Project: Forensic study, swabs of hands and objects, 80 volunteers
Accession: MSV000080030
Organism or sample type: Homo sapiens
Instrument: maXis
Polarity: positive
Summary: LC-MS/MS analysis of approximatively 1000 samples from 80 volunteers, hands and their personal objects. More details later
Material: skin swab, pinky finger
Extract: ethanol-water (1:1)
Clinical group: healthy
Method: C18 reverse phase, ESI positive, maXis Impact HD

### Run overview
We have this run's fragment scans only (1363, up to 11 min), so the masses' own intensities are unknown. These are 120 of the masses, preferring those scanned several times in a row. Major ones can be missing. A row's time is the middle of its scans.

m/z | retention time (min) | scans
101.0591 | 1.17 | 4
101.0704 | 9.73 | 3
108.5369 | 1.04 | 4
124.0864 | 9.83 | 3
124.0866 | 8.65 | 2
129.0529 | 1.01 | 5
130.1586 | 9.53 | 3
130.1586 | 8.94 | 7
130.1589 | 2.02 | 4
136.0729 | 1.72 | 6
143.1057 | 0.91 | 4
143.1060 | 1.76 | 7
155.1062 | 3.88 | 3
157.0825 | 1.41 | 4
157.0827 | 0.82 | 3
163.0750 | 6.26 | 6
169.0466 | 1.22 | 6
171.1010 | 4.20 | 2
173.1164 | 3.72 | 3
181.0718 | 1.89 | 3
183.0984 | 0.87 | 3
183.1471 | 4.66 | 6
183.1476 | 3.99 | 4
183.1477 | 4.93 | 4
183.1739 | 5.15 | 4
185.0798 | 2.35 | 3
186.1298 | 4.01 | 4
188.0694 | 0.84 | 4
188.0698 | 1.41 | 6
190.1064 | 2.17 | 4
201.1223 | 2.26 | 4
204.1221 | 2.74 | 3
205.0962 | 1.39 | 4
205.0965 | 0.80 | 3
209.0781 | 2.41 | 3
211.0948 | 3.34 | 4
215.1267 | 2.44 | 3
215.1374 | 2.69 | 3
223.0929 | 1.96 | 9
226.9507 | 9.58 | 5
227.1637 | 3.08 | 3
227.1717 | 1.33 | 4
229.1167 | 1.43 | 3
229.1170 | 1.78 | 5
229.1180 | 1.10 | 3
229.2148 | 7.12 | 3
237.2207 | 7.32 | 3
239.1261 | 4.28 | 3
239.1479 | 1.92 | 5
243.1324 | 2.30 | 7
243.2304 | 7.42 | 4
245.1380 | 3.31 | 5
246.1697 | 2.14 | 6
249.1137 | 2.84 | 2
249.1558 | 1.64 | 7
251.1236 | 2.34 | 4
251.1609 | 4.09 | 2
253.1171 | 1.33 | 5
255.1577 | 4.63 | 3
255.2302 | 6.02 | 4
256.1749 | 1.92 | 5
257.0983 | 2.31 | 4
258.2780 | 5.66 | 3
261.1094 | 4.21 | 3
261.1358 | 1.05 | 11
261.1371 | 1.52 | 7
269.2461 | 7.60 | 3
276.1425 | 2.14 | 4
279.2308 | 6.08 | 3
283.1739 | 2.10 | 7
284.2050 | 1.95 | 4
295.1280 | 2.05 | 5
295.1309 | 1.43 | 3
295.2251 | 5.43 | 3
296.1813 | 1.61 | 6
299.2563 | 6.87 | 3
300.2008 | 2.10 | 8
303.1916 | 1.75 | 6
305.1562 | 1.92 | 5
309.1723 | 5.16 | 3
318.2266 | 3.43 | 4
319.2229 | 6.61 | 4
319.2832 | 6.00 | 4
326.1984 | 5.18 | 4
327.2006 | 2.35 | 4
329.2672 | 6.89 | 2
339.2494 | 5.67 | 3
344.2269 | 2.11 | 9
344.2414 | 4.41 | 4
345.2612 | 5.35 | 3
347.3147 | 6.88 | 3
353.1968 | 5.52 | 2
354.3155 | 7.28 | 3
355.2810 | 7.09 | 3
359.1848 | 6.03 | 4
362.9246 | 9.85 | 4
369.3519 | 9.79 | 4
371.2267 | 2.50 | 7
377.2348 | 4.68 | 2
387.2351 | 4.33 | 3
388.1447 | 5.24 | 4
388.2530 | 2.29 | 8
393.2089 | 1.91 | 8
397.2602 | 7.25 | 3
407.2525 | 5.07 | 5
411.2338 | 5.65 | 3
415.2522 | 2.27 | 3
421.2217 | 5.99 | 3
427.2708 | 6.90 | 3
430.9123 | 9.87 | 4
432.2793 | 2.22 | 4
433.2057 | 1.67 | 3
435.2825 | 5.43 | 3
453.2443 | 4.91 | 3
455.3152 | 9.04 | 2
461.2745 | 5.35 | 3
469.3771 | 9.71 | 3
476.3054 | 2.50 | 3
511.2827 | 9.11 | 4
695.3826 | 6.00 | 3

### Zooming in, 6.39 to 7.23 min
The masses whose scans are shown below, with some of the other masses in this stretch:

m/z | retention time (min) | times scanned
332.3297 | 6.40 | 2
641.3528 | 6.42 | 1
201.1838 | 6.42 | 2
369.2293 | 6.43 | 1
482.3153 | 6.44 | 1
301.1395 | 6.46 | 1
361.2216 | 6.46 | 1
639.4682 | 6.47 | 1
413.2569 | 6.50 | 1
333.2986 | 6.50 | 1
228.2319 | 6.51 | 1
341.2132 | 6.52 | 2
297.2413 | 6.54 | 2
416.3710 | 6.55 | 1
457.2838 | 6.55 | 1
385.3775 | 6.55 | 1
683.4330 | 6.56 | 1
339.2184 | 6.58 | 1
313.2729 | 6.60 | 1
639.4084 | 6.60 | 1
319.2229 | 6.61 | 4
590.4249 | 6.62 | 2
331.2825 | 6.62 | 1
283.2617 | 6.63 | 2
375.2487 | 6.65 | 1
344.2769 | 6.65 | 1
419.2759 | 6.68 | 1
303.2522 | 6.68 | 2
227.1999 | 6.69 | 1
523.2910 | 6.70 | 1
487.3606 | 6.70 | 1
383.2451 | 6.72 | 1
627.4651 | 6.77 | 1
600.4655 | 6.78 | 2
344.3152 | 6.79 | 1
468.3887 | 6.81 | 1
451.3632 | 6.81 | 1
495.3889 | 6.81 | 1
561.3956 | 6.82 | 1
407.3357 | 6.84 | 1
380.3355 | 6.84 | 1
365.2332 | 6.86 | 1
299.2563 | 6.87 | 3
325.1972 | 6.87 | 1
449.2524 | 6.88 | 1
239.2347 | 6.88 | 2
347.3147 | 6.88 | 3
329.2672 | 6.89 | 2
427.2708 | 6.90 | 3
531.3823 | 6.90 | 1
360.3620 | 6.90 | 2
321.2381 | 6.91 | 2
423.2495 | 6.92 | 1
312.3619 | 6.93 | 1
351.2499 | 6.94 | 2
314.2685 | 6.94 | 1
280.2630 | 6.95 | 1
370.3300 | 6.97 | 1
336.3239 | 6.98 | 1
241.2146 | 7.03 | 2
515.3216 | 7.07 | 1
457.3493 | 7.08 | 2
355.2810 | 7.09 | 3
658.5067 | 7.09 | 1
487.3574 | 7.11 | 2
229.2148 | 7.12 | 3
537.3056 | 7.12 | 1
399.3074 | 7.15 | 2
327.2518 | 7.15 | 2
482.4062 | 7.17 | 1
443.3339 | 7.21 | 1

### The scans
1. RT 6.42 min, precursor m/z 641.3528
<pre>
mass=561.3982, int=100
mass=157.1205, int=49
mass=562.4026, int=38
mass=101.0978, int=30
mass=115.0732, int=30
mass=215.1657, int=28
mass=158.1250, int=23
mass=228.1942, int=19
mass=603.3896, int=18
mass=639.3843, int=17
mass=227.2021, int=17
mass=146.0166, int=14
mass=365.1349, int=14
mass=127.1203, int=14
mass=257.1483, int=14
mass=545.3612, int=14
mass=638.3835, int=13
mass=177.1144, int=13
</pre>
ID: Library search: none. No formula scored well. Precursor loses SO3 to 561.3982.

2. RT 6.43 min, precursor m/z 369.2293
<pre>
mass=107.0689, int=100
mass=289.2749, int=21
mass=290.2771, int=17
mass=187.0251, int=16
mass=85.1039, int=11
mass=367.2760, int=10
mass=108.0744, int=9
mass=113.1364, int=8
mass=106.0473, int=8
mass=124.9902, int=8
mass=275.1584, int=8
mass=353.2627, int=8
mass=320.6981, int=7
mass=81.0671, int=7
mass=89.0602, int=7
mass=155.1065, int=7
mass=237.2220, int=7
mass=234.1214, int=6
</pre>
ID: Best ion formula, uncertain: C17H37O6S+. Confidence 0.57.
Ranked candidates for C17H36O6S [M+H]+: 2-(2-tridecoxyethoxy)ethyl hydrogen sulfate, CCCCCCCCCCCCCOCCOCCOS(=O)(=O)O, p=0.38; 2-(2-tridecan-2-yloxyethoxy)ethyl hydrogen sulfate, CCCCCCCCCCCC(C)OCCOCCOS(=O)(=O)O, p=0.12; none of these, p=0.50
Fragment ions: 89.0602 C4H9O2+; 107.0689 C4H11O3+; 124.9902 C2H5O4S+; 155.1065 C9H15O2+; 237.2220 C16H29O+; 289.2749 C17H37O3+ (loss of SO3)

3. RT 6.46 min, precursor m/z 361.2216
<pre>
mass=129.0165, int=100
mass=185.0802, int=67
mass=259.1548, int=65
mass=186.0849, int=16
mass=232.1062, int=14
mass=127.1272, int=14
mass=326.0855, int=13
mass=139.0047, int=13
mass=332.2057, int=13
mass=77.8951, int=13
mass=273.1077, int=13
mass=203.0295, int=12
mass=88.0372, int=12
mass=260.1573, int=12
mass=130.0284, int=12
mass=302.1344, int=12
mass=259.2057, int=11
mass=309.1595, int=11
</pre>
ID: Ion formula C18H33O7+; adduct and structure open. Some main peaks are unassigned, so the spectrum may be mixed.

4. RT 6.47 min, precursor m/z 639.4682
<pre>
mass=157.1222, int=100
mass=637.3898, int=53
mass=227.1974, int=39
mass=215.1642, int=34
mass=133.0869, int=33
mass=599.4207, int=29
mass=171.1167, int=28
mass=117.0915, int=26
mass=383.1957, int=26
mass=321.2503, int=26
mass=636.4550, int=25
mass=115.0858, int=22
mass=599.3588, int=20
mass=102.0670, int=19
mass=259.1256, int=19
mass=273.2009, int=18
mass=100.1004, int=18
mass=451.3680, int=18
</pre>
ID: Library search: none. No formula scored well. Low-mass fragments fit 171.1167 C13H15+, 117.0915 C6H13O2+, 115.0858 C5H11N2O+.

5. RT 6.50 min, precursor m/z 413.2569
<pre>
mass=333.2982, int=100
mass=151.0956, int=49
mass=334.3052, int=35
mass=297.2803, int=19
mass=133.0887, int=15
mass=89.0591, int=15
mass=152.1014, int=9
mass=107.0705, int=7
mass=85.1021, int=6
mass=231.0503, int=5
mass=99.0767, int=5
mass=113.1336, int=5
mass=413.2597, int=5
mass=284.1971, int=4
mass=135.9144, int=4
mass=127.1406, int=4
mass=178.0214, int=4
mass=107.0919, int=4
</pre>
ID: [M+H]+ of C19H40O7S; a weak lead is 2-[2-(2-tridecoxyethoxy)ethoxy]ethyl hydrogen sulfate, CCCCCCCCCCCCCOCCOCCOCCOS(=O)(=O)O or something close to it. A better scan would help confirm this. Confidence 0.57.
Fragment ions: 89.0591 C4H9O2+; 107.0705 C4H11O3+; 151.0956 C6H15O4+; 333.2982 C19H41O4+ (loss of SO3); 413.2597 precursor

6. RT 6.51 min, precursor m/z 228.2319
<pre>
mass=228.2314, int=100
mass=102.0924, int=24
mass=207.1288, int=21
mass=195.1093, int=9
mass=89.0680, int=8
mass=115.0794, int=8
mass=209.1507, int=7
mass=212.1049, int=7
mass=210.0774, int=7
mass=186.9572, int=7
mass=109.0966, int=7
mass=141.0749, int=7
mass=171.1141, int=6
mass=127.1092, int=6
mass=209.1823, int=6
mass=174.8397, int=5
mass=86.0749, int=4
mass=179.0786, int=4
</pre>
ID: Best ion formula, uncertain: C14H30NO+.

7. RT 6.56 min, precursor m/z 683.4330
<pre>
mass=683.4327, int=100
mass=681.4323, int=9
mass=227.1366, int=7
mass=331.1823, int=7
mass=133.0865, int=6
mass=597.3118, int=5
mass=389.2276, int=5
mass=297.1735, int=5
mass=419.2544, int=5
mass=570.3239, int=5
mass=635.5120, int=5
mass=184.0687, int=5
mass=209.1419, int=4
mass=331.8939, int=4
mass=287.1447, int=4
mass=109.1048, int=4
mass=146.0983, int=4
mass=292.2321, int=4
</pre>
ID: Best ion formula, uncertain: C35H64NaO11+. Another ion of the same compound would help confirm this.

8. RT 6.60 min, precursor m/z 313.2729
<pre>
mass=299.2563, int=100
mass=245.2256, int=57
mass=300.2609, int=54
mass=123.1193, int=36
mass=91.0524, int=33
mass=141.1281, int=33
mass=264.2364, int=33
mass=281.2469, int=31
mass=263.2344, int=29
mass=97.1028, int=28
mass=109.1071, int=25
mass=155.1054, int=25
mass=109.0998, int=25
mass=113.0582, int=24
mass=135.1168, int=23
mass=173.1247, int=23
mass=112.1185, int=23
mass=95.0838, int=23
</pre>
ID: Best ion formula, uncertain: C19H37O3+. Some main peaks are unassigned, so the spectrum may be mixed.

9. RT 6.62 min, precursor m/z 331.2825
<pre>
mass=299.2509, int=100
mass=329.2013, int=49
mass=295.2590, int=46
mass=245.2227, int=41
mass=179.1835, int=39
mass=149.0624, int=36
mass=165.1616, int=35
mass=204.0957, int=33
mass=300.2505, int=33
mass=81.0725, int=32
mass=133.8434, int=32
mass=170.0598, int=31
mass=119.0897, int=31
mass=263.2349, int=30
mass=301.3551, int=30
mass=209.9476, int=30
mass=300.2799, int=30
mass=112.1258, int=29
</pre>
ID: Best ion formula, uncertain: C19H39O4+. Some main peaks are unassigned, so the spectrum may be mixed.

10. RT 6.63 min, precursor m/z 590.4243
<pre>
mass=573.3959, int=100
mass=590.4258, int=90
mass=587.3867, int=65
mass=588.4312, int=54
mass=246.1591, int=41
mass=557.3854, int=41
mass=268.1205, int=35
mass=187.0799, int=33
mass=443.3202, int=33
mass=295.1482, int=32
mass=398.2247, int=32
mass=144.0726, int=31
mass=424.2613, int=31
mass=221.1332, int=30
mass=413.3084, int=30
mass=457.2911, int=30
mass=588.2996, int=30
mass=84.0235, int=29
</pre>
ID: Best ion formula, uncertain: C31H60NO9+. A better scan would help confirm this.

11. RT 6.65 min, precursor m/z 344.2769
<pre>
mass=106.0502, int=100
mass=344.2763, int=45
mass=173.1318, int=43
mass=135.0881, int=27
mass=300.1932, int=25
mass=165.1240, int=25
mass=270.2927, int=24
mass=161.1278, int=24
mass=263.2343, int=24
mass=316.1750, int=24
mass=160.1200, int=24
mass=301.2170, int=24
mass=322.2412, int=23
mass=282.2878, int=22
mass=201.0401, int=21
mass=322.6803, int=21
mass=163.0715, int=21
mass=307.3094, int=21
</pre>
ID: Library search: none. Formula candidates: C19H38NO4+ 0.55. The first would be C19H37NO4 as [M+H]+. Under C19H38NO4+: assigned product ions: 263.2343 C18H31O+, 173.1318 C13H17+, 106.0502 C3H8NO3+.

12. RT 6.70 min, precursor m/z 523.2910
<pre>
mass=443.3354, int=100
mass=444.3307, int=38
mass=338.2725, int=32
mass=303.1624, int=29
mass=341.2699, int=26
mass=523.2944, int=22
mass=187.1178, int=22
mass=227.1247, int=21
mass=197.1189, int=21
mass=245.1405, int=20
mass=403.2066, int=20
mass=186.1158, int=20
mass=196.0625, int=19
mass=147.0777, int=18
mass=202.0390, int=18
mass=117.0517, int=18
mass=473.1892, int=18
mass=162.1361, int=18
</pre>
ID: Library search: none. No formula scored well. Precursor loses SO3 to 443.3354.

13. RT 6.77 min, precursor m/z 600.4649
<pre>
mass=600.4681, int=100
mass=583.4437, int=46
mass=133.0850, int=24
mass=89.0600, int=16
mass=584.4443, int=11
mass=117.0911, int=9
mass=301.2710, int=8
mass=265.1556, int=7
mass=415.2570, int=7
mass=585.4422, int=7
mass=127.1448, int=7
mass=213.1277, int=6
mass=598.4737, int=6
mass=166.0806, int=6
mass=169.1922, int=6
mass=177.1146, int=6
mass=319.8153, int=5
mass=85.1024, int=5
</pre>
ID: [M+NH4]+ of C30H62O10; a weak lead is Polidocanol, CCCCCCCCCCCCOCCOCCOCCOCCOCCOCCOCCOCCOCCO or something close to it. Confidence 0.62.
Fragment ions: 89.0600 C4H9O2+; 117.0911 C6H13O2+; 133.0850 C6H13O3+; 177.1146 C11H15NO+•; 213.1277 C15H17O+; 301.2710 C18H37O3+; 583.4437 C30H63O10+ (loss of NH3); 600.4681 precursor

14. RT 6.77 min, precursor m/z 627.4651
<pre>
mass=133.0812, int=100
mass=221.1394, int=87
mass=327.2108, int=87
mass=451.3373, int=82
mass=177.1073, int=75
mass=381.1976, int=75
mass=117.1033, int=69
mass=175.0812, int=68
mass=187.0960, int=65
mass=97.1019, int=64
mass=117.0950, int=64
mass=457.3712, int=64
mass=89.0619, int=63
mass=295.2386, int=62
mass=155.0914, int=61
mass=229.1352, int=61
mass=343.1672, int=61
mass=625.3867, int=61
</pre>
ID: Best ion formula, uncertain: C32H67O11+. A better scan would help confirm this. Some main peaks are unassigned, so the spectrum may be mixed.

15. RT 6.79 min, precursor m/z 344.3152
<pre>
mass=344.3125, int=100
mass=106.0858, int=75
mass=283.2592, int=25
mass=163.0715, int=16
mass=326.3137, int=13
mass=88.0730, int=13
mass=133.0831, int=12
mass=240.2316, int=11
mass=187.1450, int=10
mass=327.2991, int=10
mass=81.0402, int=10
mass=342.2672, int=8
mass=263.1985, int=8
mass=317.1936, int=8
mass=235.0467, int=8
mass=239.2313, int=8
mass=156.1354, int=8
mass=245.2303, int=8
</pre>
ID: Ion formula C20H42NO3+; adduct and structure open.

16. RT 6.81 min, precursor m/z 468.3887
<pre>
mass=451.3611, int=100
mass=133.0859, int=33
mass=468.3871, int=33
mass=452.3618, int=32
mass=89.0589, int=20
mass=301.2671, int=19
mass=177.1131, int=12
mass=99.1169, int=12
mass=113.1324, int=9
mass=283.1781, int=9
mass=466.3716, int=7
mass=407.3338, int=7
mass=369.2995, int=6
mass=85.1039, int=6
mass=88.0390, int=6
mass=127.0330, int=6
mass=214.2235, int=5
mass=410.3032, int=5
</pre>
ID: [M+NH4]+ of C24H50O7; a weak lead is Hexaethylene glycol monododecyl ether, CCCCCCCCCCCCOCCOCCOCCOCCOCCOCCO or something close to it. Confidence 0.64. Class: Organooxygen compounds.
Fragment ions: 99.1169 C7H15+; 113.1324 C8H17+; 369.2995 C22H41O4+; 407.3338 C22H47O6+ (loss of C2H7NO); 451.3611 C24H51O7+ (loss of NH3); 468.3871 precursor

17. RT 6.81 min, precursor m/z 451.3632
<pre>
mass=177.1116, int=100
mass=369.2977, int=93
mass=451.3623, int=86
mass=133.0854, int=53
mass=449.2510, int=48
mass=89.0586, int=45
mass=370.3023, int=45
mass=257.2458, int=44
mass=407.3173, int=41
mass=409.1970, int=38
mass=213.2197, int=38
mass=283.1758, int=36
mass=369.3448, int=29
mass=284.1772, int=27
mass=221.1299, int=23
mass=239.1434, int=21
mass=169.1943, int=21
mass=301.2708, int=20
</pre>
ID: Appears at about the same time as scan 16, and the two masses fit one molecule, C24H50O7, as [M+NH4]+ there and [M+H]+ here. So this ion is probably C24H51O7+.

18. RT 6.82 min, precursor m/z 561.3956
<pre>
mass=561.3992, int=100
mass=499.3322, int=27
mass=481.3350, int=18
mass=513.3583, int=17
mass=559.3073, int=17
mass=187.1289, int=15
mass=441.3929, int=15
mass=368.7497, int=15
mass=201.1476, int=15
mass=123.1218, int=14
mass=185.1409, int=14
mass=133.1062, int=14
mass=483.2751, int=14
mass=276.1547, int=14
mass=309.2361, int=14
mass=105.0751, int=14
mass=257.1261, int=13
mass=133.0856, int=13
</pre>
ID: Best ion formula, uncertain: C28H58NaO9+. Another ion of the same compound would help confirm this.

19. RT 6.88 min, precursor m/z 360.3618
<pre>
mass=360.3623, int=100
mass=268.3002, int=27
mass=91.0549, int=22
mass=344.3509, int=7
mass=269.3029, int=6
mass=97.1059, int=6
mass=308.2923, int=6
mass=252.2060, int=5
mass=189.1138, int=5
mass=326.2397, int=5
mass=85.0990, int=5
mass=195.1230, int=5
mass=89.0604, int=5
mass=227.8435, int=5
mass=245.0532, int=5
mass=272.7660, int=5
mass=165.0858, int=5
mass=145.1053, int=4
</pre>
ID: [M]+ of C25H46N; a weak lead is Cetalkonium, CCCCCCCCCCCCCCCC[N+](C)(C)Cc1ccccc1 or something close to it.

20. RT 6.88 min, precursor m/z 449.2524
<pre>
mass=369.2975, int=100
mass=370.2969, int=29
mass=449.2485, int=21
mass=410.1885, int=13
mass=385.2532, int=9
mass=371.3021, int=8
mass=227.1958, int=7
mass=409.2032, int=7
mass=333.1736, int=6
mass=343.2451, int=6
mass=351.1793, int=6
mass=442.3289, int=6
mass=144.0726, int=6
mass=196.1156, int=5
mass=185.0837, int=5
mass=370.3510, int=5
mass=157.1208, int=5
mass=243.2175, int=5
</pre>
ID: Ion C20H42NaO7S+, likely [M+Na]+ of C20H42O7S; structure open. Confidence 0.74. Class: Organic sulfuric acids and derivatives.
Ranked candidates for C20H42O7S [M+Na]+: 2-[2-(2-tetradecoxyethoxy)ethoxy]ethyl hydrogen sulfate, CCCCCCCCCCCCCCOCCOCCOCCOS(=O)(=O)O, p=0.41; 1,1,1-triethoxytetradecan-2-yl hydrogen sulfate, CCCCCCCCCCCCC(OS(=O)(=O)O)C(OCC)(OCC)OCC, p=0.05; none of these, p=0.54
Fragment ions: 157.1208 C9H17O2+; 369.2975 C20H42NaO4+ (loss of SO3); 385.2532 C19H38NaO6+ (loss of CH4OS); 449.2485 precursor

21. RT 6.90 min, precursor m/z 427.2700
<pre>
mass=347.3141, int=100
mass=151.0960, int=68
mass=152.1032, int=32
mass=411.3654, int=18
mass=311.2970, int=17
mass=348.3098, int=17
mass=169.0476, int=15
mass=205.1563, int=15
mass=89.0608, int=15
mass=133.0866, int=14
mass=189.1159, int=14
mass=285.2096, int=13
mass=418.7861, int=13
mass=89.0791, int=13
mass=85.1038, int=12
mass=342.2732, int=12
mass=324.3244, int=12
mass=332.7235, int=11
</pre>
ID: Appears at about the same time as scan 20, and together they fit one molecule, C20H42O7S, as [M+Na]+ there and [M+H]+ here. [M+H]+ of C20H42O7S; probably 2-[2-(2-tetradecoxyethoxy)ethoxy]ethyl hydrogen sulfate, CCCCCCCCCCCCCCOCCOCCOCCOS(=O)(=O)O or a near isomer. Some main peaks are unassigned, so the spectrum may be mixed.

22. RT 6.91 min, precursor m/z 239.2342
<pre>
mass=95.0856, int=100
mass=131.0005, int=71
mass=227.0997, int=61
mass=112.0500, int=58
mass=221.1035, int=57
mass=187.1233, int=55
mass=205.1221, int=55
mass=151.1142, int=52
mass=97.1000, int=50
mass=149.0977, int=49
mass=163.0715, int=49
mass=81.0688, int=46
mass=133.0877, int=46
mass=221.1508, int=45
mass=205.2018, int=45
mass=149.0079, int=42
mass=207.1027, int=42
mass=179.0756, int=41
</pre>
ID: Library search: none. No formula scored well. Low-mass fragments fit 97.1000 C7H13+.

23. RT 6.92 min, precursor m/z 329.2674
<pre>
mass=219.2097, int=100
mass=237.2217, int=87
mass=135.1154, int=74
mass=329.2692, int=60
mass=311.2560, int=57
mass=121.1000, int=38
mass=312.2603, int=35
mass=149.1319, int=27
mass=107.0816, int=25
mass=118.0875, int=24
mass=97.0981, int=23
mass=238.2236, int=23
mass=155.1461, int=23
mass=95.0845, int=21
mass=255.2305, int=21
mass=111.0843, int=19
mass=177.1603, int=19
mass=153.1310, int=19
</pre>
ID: Likely the lipid MG 16:1 (C19H36O4, [M+H]+). Confidence 0.73.
Fragment ions: 95.0845 C7H11+; 121.1000 C9H13+; 135.1154 C10H15+; 149.1319 C11H17+; 219.2097 C16H27+; 237.2217 C16H29O+ (loss of C3H8O3); 255.2305 C16H31O2+ (loss of C3H6O2); 311.2560 C19H35O3+ (loss of H2O); 329.2692 precursor

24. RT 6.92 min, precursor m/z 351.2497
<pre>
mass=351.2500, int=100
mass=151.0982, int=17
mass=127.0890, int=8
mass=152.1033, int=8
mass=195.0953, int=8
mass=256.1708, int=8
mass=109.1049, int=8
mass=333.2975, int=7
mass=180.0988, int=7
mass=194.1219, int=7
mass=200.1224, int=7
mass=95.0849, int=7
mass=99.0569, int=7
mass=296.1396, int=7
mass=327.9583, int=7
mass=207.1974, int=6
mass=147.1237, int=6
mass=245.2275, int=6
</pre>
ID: Comes out with scan 23, and together they fit one molecule, C19H36O4, as [M+H]+ there and [M+Na]+ here. The ion is then C19H36NaO4+.

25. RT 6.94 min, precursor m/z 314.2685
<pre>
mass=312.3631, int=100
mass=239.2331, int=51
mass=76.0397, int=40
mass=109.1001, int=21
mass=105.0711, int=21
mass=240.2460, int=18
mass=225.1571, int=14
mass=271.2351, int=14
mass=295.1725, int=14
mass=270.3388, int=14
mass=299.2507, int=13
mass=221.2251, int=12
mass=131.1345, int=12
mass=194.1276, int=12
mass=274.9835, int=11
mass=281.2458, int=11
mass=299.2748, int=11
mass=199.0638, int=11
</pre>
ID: Best ion formula, uncertain: C18H36NO3+. Some main peaks are unassigned, so the spectrum may be mixed.

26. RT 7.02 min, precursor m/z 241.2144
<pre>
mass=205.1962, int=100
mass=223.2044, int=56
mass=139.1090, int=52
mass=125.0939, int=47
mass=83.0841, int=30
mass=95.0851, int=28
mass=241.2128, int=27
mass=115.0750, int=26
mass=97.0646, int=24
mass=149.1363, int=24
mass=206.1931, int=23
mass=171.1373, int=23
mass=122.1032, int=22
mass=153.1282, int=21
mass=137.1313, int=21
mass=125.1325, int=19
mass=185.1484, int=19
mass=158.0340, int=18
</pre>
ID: Ion formula C15H29O2+; adduct and structure open.

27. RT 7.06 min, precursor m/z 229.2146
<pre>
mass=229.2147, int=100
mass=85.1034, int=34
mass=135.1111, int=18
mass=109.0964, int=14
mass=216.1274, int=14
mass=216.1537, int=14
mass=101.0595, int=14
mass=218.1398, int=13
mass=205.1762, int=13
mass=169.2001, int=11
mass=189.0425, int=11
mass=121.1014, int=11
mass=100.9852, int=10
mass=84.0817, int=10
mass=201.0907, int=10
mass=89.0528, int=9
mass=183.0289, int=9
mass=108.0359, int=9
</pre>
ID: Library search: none. No formula scored well.

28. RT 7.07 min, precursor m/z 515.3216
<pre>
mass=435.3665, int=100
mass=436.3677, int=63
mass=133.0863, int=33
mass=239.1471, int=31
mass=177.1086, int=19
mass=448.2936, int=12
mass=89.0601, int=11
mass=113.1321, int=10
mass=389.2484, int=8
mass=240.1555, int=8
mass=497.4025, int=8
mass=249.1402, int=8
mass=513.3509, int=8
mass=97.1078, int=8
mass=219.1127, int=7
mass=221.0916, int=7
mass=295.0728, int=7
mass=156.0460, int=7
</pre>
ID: [M+H]+ of C24H50O9S; a weak lead is CCCCCCCCCCCCCCOCCOCCOCCOCCOCCOS(=O)(=O)O or something close to it. Confidence 0.54. Class: Organic sulfuric acids and derivatives. A better scan would help confirm this.
Fragment ions: 89.0601 C4H9O2+; 113.1321 C8H17+; 133.0863 C6H13O3+; 435.3665 C24H51O6+ (loss of SO3)

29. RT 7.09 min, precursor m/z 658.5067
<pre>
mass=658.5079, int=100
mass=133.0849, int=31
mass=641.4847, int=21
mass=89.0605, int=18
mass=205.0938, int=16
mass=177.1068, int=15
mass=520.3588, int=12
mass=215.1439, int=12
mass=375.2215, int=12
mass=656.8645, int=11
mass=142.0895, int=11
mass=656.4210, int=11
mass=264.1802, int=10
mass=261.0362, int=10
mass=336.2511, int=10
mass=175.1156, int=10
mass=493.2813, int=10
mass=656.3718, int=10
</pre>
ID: Best ion formula, uncertain: C33H72NO11+.

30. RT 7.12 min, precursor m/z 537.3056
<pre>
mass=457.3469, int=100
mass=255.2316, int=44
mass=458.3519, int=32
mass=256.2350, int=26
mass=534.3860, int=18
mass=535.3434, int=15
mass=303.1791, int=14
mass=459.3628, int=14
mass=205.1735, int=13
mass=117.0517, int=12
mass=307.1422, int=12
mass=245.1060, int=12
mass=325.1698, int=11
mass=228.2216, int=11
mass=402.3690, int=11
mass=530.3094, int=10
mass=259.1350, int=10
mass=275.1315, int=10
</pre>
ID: Elutes with scan 28, and together they fit one molecule, C24H50O9S, as [M+H]+ there and [M+Na]+ here. The ion is then C24H50NaO9S+.

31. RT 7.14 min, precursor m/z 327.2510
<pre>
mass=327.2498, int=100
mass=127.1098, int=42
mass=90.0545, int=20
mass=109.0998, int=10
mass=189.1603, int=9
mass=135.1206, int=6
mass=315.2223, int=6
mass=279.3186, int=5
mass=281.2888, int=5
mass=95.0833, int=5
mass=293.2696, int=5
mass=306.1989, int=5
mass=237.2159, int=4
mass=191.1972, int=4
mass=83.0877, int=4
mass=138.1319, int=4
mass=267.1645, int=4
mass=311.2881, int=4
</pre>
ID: Best ion formula, uncertain: C19H35O4+.

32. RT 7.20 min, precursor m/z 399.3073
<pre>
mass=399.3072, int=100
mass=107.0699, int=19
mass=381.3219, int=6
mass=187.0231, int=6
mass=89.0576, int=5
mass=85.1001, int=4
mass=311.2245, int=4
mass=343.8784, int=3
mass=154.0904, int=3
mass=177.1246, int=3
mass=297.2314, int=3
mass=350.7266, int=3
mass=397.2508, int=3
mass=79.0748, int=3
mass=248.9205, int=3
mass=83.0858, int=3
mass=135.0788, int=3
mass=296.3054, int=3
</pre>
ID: Ion formula C21H44NaO5+; adduct and structure open. Another ion of the same compound would help confirm this.

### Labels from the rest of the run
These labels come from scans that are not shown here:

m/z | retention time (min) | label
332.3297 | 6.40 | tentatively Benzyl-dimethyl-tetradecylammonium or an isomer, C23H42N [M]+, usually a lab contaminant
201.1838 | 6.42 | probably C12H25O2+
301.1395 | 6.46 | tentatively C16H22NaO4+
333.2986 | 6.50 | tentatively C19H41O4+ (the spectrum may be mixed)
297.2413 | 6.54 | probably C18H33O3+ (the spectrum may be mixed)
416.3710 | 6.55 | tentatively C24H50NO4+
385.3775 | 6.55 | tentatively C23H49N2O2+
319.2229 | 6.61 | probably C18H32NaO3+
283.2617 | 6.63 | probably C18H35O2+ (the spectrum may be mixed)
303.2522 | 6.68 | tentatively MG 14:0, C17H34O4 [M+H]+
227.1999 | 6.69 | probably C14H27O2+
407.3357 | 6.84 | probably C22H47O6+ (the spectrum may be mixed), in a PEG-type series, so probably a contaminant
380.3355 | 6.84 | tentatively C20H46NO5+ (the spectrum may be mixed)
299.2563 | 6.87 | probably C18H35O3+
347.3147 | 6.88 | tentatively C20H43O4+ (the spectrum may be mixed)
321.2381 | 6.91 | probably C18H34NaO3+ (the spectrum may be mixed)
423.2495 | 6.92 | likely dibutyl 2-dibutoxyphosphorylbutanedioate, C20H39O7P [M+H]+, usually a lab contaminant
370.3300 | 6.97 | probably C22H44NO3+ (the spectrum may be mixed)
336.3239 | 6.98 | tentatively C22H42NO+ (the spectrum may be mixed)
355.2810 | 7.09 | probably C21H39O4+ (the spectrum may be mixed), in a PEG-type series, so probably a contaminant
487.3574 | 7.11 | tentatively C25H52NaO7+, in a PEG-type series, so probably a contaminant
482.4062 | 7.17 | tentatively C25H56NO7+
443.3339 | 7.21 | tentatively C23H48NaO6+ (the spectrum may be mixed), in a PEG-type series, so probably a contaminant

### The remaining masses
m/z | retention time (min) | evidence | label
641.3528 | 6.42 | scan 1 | unassigned
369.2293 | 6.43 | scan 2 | tentatively C17H37O6S+
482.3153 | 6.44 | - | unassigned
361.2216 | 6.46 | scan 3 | probably C18H33O7+ (the spectrum may be mixed)
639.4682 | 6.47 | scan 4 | unassigned
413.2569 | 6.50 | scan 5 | tentatively 2-[2-(2-tridecoxyethoxy)ethoxy]ethyl hydrogen sulfate or an isomer, C19H40O7S [M+H]+, usually a lab contaminant
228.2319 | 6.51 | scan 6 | tentatively C14H30NO+
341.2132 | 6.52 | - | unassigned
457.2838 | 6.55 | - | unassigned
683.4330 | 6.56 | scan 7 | tentatively C35H64NaO11+
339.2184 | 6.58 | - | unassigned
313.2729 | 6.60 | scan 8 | tentatively C19H37O3+ (the spectrum may be mixed)
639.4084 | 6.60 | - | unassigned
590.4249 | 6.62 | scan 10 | tentatively C31H60NO9+
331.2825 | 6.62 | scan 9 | tentatively C19H39O4+ (the spectrum may be mixed)
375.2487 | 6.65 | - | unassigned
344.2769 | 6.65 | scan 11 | unassigned
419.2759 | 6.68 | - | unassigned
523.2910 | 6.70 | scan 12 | unassigned
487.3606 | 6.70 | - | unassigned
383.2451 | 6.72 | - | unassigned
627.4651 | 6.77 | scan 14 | tentatively C32H67O11+ (the spectrum may be mixed)
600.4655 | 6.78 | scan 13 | tentatively Polidocanol or an isomer, C30H62O10 [M+NH4]+, usually a lab contaminant
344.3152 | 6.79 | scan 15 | probably C20H42NO3+
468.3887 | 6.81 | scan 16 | tentatively Hexaethylene glycol monododecyl ether or an isomer, C24H50O7 [M+NH4]+, usually a lab contaminant
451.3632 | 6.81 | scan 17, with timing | probably [M+H]+ of the molecule that gives 468.3887 (tentatively Hexaethylene glycol monododecyl ether or an isomer), usually a lab contaminant
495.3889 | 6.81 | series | probably an ethoxylated polymer, one of a series with steps of C2H4O
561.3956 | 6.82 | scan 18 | tentatively C28H58NaO9+
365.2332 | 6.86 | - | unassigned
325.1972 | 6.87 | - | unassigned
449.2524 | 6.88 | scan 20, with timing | probably [M+Na]+ of the molecule that gives 427.2708 (C20H42O7S), usually a lab contaminant
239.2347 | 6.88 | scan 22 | unassigned
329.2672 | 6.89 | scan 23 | likely MG 16:1, C19H36O4 [M+H]+
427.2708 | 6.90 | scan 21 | likely 2-[2-(2-tetradecoxyethoxy)ethoxy]ethyl hydrogen sulfate or an isomer, C20H42O7S [M+H]+ (the spectrum may be mixed), usually a lab contaminant
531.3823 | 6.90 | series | probably an ethoxylated polymer, one of a series with steps of C2H4O
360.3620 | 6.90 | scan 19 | tentatively Cetalkonium or an isomer, C25H46N [M]+, usually a lab contaminant
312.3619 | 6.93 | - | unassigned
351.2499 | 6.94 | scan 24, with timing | probably [M+Na]+ of the molecule that gives 329.2672 (likely MG 16:1)
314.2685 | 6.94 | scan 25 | tentatively C18H36NO3+ (the spectrum may be mixed)
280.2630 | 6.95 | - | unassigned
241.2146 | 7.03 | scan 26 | probably C15H29O2+
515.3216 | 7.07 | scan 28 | tentatively CCCCCCCCCCCCCCOCCOCCOCCOCCOCCOS(=O)(=O)O or an isomer, C24H50O9S [M+H]+, usually a lab contaminant
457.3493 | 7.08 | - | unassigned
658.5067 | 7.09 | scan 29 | tentatively C33H72NO11+
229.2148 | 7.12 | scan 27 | unassigned
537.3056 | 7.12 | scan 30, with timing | probably [M+Na]+ of the molecule that gives 515.3216 (tentatively CCCCCCCCCCCCCCOCCOCCOCCOCCOCCOS(=O)(=O)O or an isomer), usually a lab contaminant
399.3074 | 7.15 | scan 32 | probably C21H44NaO5+, in a PEG-type series, so probably a contaminant
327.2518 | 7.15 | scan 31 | tentatively C19H35O4+

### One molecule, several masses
- At 6.81 min, 2 masses probably come from one molecule, tentatively Hexaethylene glycol monododecyl ether or an isomer (C24H50O7), usually a lab contaminant: 468.3887 [M+NH4]+ and 451.3632 [M+H]+.
- At 6.89 min, 2 masses probably come from one molecule, likely MG 16:1 (C19H36O4): 329.2672 [M+H]+ and 351.2499 [M+Na]+.
- At 6.90 min, 2 masses probably come from one molecule, likely 2-[2-(2-tetradecoxyethoxy)ethoxy]ethyl hydrogen sulfate or an isomer (C20H42O7S), usually a lab contaminant: 427.2708 [M+H]+ and 449.2524 [M+Na]+.
- At 7.07 min, 2 masses probably come from one molecule, tentatively CCCCCCCCCCCCCCOCCOCCOCCOCCOCCOS(=O)(=O)O or an isomer (C24H50O9S), usually a lab contaminant: 515.3216 [M+H]+ and 537.3056 [M+Na]+.